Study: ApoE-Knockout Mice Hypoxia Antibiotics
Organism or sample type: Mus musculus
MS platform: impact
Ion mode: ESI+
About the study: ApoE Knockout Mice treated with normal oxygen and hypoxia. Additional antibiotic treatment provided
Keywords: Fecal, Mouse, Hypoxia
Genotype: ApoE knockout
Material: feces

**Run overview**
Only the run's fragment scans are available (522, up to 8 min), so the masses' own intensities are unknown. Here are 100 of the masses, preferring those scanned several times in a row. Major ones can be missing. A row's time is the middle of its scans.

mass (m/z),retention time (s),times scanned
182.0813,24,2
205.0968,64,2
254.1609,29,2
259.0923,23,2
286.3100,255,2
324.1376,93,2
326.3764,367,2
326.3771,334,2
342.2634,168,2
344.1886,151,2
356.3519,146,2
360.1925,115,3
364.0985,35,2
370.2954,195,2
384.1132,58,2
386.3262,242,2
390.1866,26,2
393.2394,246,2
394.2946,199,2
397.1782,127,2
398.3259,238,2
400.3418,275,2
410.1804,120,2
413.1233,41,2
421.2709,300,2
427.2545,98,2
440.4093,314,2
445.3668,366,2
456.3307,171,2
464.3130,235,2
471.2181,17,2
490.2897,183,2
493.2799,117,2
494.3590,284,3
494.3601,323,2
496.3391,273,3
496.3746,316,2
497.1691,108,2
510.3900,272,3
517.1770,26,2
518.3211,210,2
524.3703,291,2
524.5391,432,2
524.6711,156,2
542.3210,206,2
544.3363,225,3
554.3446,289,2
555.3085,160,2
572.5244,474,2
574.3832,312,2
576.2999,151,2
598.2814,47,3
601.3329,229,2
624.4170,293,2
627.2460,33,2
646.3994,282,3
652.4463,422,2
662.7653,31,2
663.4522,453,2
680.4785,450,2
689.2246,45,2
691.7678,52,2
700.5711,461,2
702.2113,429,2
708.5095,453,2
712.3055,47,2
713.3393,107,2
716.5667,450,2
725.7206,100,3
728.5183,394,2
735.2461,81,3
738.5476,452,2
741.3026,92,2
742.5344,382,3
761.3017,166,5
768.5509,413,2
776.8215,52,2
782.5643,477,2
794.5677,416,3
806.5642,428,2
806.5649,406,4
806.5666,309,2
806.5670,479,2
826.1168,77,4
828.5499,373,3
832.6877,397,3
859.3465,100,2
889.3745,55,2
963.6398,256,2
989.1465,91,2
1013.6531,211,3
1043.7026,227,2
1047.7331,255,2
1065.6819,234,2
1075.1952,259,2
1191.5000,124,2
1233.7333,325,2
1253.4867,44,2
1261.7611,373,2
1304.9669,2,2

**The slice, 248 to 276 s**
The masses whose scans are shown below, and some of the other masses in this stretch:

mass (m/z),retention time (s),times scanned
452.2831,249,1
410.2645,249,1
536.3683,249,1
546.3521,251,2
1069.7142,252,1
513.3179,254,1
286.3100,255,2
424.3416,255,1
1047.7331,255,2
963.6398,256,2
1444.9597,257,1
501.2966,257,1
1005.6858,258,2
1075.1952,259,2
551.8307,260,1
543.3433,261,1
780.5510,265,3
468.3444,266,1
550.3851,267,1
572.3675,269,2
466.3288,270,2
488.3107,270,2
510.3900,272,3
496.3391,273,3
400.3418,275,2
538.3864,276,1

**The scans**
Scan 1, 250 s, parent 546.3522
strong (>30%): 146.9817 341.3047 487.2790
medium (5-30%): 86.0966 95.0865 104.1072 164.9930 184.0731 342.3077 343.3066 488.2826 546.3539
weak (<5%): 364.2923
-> Probably LPC 18:0, C26H54NO7P, as [M+Na]+.
Fragment ions: 86.0966 C5H12N+; 104.1072 C5H14NO+; 146.9817 C2H5NaO4P+; 164.9930 C2H7NaO5P+; 341.3047 C21H41O3+; 487.2790 C23H45NaO7P+ loss of C3H9N; 546.3539 precursor

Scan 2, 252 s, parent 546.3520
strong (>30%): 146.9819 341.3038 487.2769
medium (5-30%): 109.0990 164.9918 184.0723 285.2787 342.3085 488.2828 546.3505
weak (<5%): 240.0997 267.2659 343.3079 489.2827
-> Probably LPC 18:0, C26H54NO7P, as [M+Na]+.
Fragment ions: 146.9819 C2H5NaO4P+; 164.9918 C2H7NaO5P+; 285.2787 C18H37O2+; 341.3038 C21H41O3+; 487.2769 C23H45NaO7P+ loss of C3H9N; 546.3505 precursor

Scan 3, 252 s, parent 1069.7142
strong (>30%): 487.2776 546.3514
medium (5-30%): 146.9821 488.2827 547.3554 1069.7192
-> Comes out with scan 1, and the two masses fit one molecule, C26H54NO7P, as [M+Na]+ there and [2M+Na]+ here. The ion is then C52H108N2NaO14P2+.

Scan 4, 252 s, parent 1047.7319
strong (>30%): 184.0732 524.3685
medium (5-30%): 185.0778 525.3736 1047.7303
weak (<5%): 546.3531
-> Elutes with scan 1, and together they fit one molecule, C26H54NO7P, as [M+Na]+ there and [2M+H]+ here. The ion is then C52H109N2O14P2+.
Fragment ions: 184.0732 C5H15NO4P+; 1047.7303 precursor

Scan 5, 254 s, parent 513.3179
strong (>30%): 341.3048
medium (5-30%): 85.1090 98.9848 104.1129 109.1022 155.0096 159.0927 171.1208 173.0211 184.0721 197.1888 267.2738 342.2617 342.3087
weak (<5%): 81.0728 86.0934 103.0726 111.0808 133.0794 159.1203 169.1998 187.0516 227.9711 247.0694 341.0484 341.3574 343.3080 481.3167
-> Probably LPG 18:0, C24H49O9P, as [M+H]+.
Fragment ions: 98.9848 H4O4P+; 111.0808 C7H11O+; 155.0096 C3H8O5P+; 173.0211 C3H10O6P+; 187.0516 C8H12O3P+; 197.1888 C13H25O+; 341.3048 C21H41O3+ loss of C3H9O6P

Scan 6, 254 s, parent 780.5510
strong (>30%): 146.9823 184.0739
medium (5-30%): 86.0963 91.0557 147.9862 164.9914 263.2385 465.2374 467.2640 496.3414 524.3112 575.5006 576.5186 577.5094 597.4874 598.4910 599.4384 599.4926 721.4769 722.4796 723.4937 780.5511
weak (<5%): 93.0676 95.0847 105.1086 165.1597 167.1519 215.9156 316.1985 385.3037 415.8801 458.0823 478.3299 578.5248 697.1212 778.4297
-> Ion C44H79NO8P+, likely [M+H]+ of C44H78NO8P; structure open. This scan alone may not settle the call.
Fragment ions: 86.0963 C5H12N+; 95.0847 C7H11+; 184.0739 C5H15NO4P+; 465.2374 C25H38O6P+; 478.3299 C24H49NO6P+; 524.3112 C28H47NO6P+; 575.5006 C37H67O4+; 578.5248 C33H73NO4P+; 597.4874 C39H65O4+ loss of C5H14NO4P; 721.4769 C41H70O8P+ loss of C3H9N; 723.4937 C41H72O8P+ loss of C3H7N; 780.5511 precursor

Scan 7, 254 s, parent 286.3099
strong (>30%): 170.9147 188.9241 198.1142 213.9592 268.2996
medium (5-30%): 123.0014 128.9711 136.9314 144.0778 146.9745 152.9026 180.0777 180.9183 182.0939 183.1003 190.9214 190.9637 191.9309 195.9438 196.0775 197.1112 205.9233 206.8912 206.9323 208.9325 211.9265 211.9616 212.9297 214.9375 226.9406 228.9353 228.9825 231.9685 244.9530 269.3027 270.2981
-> Tentative composition C18H40NO+. Much of the strong signal is not assigned to this ion.

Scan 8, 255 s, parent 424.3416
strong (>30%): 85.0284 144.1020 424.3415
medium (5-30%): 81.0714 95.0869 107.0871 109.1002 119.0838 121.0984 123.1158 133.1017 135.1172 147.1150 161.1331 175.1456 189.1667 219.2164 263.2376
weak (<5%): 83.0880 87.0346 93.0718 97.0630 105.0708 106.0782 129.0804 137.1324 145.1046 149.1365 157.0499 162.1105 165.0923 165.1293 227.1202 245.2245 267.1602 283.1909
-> The ion is C25H46NO4+. This scan alone may not settle the call.
Fragment ions: 85.0284 C4H5O2+; 109.1002 C8H13+; 123.1158 C9H15+; 133.1017 C10H13+; 135.1172 C10H15+; 137.1324 C10H17+; 144.1020 C7H14NO2+; 157.0499 C7H9O4+; 161.1331 C12H17+; 283.1909 C16H27O4+ loss of C9H19N; 424.3415 precursor

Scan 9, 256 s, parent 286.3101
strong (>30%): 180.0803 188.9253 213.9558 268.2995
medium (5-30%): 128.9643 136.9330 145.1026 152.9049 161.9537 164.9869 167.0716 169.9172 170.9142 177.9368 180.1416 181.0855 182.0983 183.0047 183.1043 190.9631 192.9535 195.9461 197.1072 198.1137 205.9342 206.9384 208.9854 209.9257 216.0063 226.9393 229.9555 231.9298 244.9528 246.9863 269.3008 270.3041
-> The ion is C18H40NO+. Much of the strong signal is not assigned to this ion.

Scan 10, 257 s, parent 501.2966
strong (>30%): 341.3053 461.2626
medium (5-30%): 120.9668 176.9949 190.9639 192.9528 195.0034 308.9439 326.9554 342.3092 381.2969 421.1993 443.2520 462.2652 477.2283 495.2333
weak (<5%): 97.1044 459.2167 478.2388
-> Tentative composition C24H47NaO7P+. This ion alone may not settle the call.
Fragment ions: 195.0034 C3H9NaO6P+; 341.3053 C21H41O3+ loss of C3H6NaO4P; 381.2969 C21H42NaO4+ loss of C3H5O3P; 443.2520 C21H41NaO6P+ loss of C3H6O; 461.2626 C21H43NaO7P+ loss of C3H4

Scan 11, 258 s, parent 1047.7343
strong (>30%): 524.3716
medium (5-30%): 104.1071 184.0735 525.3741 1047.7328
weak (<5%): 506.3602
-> Elutes with scan 1, and together they fit one molecule, C26H54NO7P, as [M+Na]+ there and [2M+H]+ here. That would make the ion C52H109N2O14P2+.

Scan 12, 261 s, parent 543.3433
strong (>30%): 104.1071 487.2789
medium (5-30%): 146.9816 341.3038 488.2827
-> Tentative composition C27H53NaO7P+. This ion alone may not settle the call.
Fragment ions: 146.9816 C2H5NaO4P+; 341.3038 C21H41O3+; 487.2789 C23H45NaO7P+ loss of C4H8

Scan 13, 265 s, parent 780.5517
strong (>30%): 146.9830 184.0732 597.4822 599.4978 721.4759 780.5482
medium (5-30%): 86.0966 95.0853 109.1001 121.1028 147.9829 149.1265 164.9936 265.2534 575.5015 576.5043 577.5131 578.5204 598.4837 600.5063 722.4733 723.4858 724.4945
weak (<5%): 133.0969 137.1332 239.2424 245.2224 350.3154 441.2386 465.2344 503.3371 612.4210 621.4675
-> A weak lead: PC 34:2, C42H80NO8P, [M+Na]+.
Fragment ions: 86.0966 C5H12N+; 95.0853 C7H11+; 109.1001 C8H13+; 137.1332 C10H17+; 146.9830 C4H4O4P+; 599.4978 C37H68NaO4+ loss of C5H12NO4P; 600.5063 C33H72NNaO4P+ loss of C9H8O4; 721.4759 C39H71NaO8P+ loss of C3H9N; 722.4733 C38H70NNaO8P+ loss of C4H10; 780.5482 precursor

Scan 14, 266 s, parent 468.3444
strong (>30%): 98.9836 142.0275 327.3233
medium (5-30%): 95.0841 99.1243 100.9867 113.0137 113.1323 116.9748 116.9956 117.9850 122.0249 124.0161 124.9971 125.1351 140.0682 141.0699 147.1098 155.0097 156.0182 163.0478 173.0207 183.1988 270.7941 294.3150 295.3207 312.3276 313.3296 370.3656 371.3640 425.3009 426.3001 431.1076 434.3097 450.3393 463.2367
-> A weak lead: LPE O-18:0, C23H50NO6P, [M+H]+.
Fragment ions: 98.9836 H4O4P+; 113.1323 C8H17+; 124.0161 C2H7NO3P+; 141.0699 C11H9+; 155.0097 C3H8O5P+; 173.0207 C3H10O6P+; 294.3150 C20H40N+; 425.3009 C21H46O6P+ loss of C2H5N

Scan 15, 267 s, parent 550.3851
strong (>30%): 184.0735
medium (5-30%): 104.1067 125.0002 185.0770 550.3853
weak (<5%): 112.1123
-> Fragments are those of a lysophosphatidylcholine. Mass fits LPC 20:1, C28H56NO7P, as [M+H]+.
Fragment ions: 104.1067 C5H14NO+; 112.1123 C7H14N+; 125.0002 C2H6O4P+; 184.0735 C5H15NO4P+; 550.3853 precursor

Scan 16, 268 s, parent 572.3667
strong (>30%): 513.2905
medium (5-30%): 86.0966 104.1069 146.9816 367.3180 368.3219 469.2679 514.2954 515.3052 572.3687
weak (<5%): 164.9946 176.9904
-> Appears at about the same time as scan 15, and together they fit one molecule, C28H56NO7P, as [M+H]+ there and [M+Na]+ here. So this ion is probably C28H56NNaO7P+.

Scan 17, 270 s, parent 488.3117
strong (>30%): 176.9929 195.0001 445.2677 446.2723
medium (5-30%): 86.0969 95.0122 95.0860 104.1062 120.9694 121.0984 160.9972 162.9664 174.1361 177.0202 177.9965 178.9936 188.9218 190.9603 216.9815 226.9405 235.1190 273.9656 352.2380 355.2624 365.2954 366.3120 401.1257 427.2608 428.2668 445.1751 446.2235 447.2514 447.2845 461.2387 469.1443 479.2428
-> Probably LPE O-18:1, C23H48NO6P, as [M+Na]+.
Fragment ions: 86.0969 C5H12N+; 95.0122 C5H3O2+; 95.0860 C7H11+; 104.1062 C5H14NO+; 160.9972 C3H7NaO4P+; 176.9929 C3H7NaO5P+; 366.3120 C19H45NO3P+ loss of C4H3NaO3; 445.2677 C21H43NaO6P+ loss of C2H5N

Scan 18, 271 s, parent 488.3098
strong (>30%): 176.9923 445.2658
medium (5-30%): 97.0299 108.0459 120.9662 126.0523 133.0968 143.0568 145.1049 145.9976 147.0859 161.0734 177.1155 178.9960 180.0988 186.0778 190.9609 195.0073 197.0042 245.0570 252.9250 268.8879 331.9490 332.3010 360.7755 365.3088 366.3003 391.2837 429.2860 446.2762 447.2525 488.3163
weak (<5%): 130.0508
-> The ion is C23H48NNaO6P+.

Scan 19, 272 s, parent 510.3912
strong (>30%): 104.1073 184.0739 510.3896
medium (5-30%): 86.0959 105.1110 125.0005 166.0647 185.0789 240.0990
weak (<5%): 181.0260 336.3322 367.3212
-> Ion C26H57NO6P+, likely [M+H]+ of C26H56NO6P; structure open. This scan alone may not settle the call.
Fragment ions: 86.0959 C5H12N+; 104.1073 C5H14NO+; 125.0005 C2H6O4P+; 181.0260 C5H10O5P+; 184.0739 C5H15NO4P+; 240.0990 C8H19NO5P+; 367.3212 C23H43O3+; 510.3896 precursor

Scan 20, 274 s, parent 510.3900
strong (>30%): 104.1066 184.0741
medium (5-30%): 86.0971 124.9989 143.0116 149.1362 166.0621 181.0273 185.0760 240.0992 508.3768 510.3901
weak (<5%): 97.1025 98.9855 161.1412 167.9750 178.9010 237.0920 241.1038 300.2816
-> The ion is C26H57NO6P+.

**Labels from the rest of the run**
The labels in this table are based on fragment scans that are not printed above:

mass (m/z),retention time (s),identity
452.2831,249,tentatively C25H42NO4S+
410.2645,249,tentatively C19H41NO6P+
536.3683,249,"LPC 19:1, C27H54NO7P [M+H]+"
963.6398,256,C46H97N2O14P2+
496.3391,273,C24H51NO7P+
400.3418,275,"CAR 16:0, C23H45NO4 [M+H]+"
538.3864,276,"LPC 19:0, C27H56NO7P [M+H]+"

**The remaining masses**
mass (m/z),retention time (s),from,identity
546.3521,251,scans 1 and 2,"likely LPC 18:0, C26H54NO7P [M+Na]+"
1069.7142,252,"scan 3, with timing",probably [2M+Na]+ of the molecule that gives 546.3521 (likely LPC 18:0)
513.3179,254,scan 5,"likely LPG 18:0, C24H49O9P [M+H]+"
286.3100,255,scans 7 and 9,tentatively C18H40NO+ (the spectrum may be mixed)
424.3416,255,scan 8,probably C25H46NO4+
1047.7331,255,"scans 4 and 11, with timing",probably [2M+H]+ of the molecule that gives 546.3521 (likely LPC 18:0)
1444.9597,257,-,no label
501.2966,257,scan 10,tentatively C24H47NaO7P+
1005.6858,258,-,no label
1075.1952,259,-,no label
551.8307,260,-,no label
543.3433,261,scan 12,tentatively C27H53NaO7P+
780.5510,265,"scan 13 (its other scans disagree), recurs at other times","tentatively PC 34:2, C42H80NO8P [M+Na]+ (perhaps background, or a peak's tail)"
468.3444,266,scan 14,"tentatively LPE O-18:0, C23H50NO6P [M+H]+"
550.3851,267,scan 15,"LPC 20:1, C28H56NO7P [M+H]+"
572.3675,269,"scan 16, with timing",probably [M+Na]+ of the molecule that gives 550.3851 (LPC 20:1)
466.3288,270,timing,probably [M+H]+ of the molecule that gives 488.3107 (likely LPE O-18:1)
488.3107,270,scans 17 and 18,"likely LPE O-18:1, C23H48NO6P [M+Na]+"
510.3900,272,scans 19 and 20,probably C26H56NO6P [M+H]+

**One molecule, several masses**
- At 251 s, 3 masses probably come from one molecule, likely LPC 18:0 (C26H54NO7P): 546.3521 [M+Na]+, 1047.7331 [2M+H]+ and 1069.7142 [2M+Na]+.
- At 267 s, 2 masses probably come from one molecule, LPC 20:1 (C28H56NO7P): 550.3851 [M+H]+ and 572.3675 [M+Na]+.
- At 270 s, 2 masses probably come from one molecule, likely LPE O-18:1 (C23H48NO6P): 488.3107 [M+Na]+ and 466.3288 [M+H]+.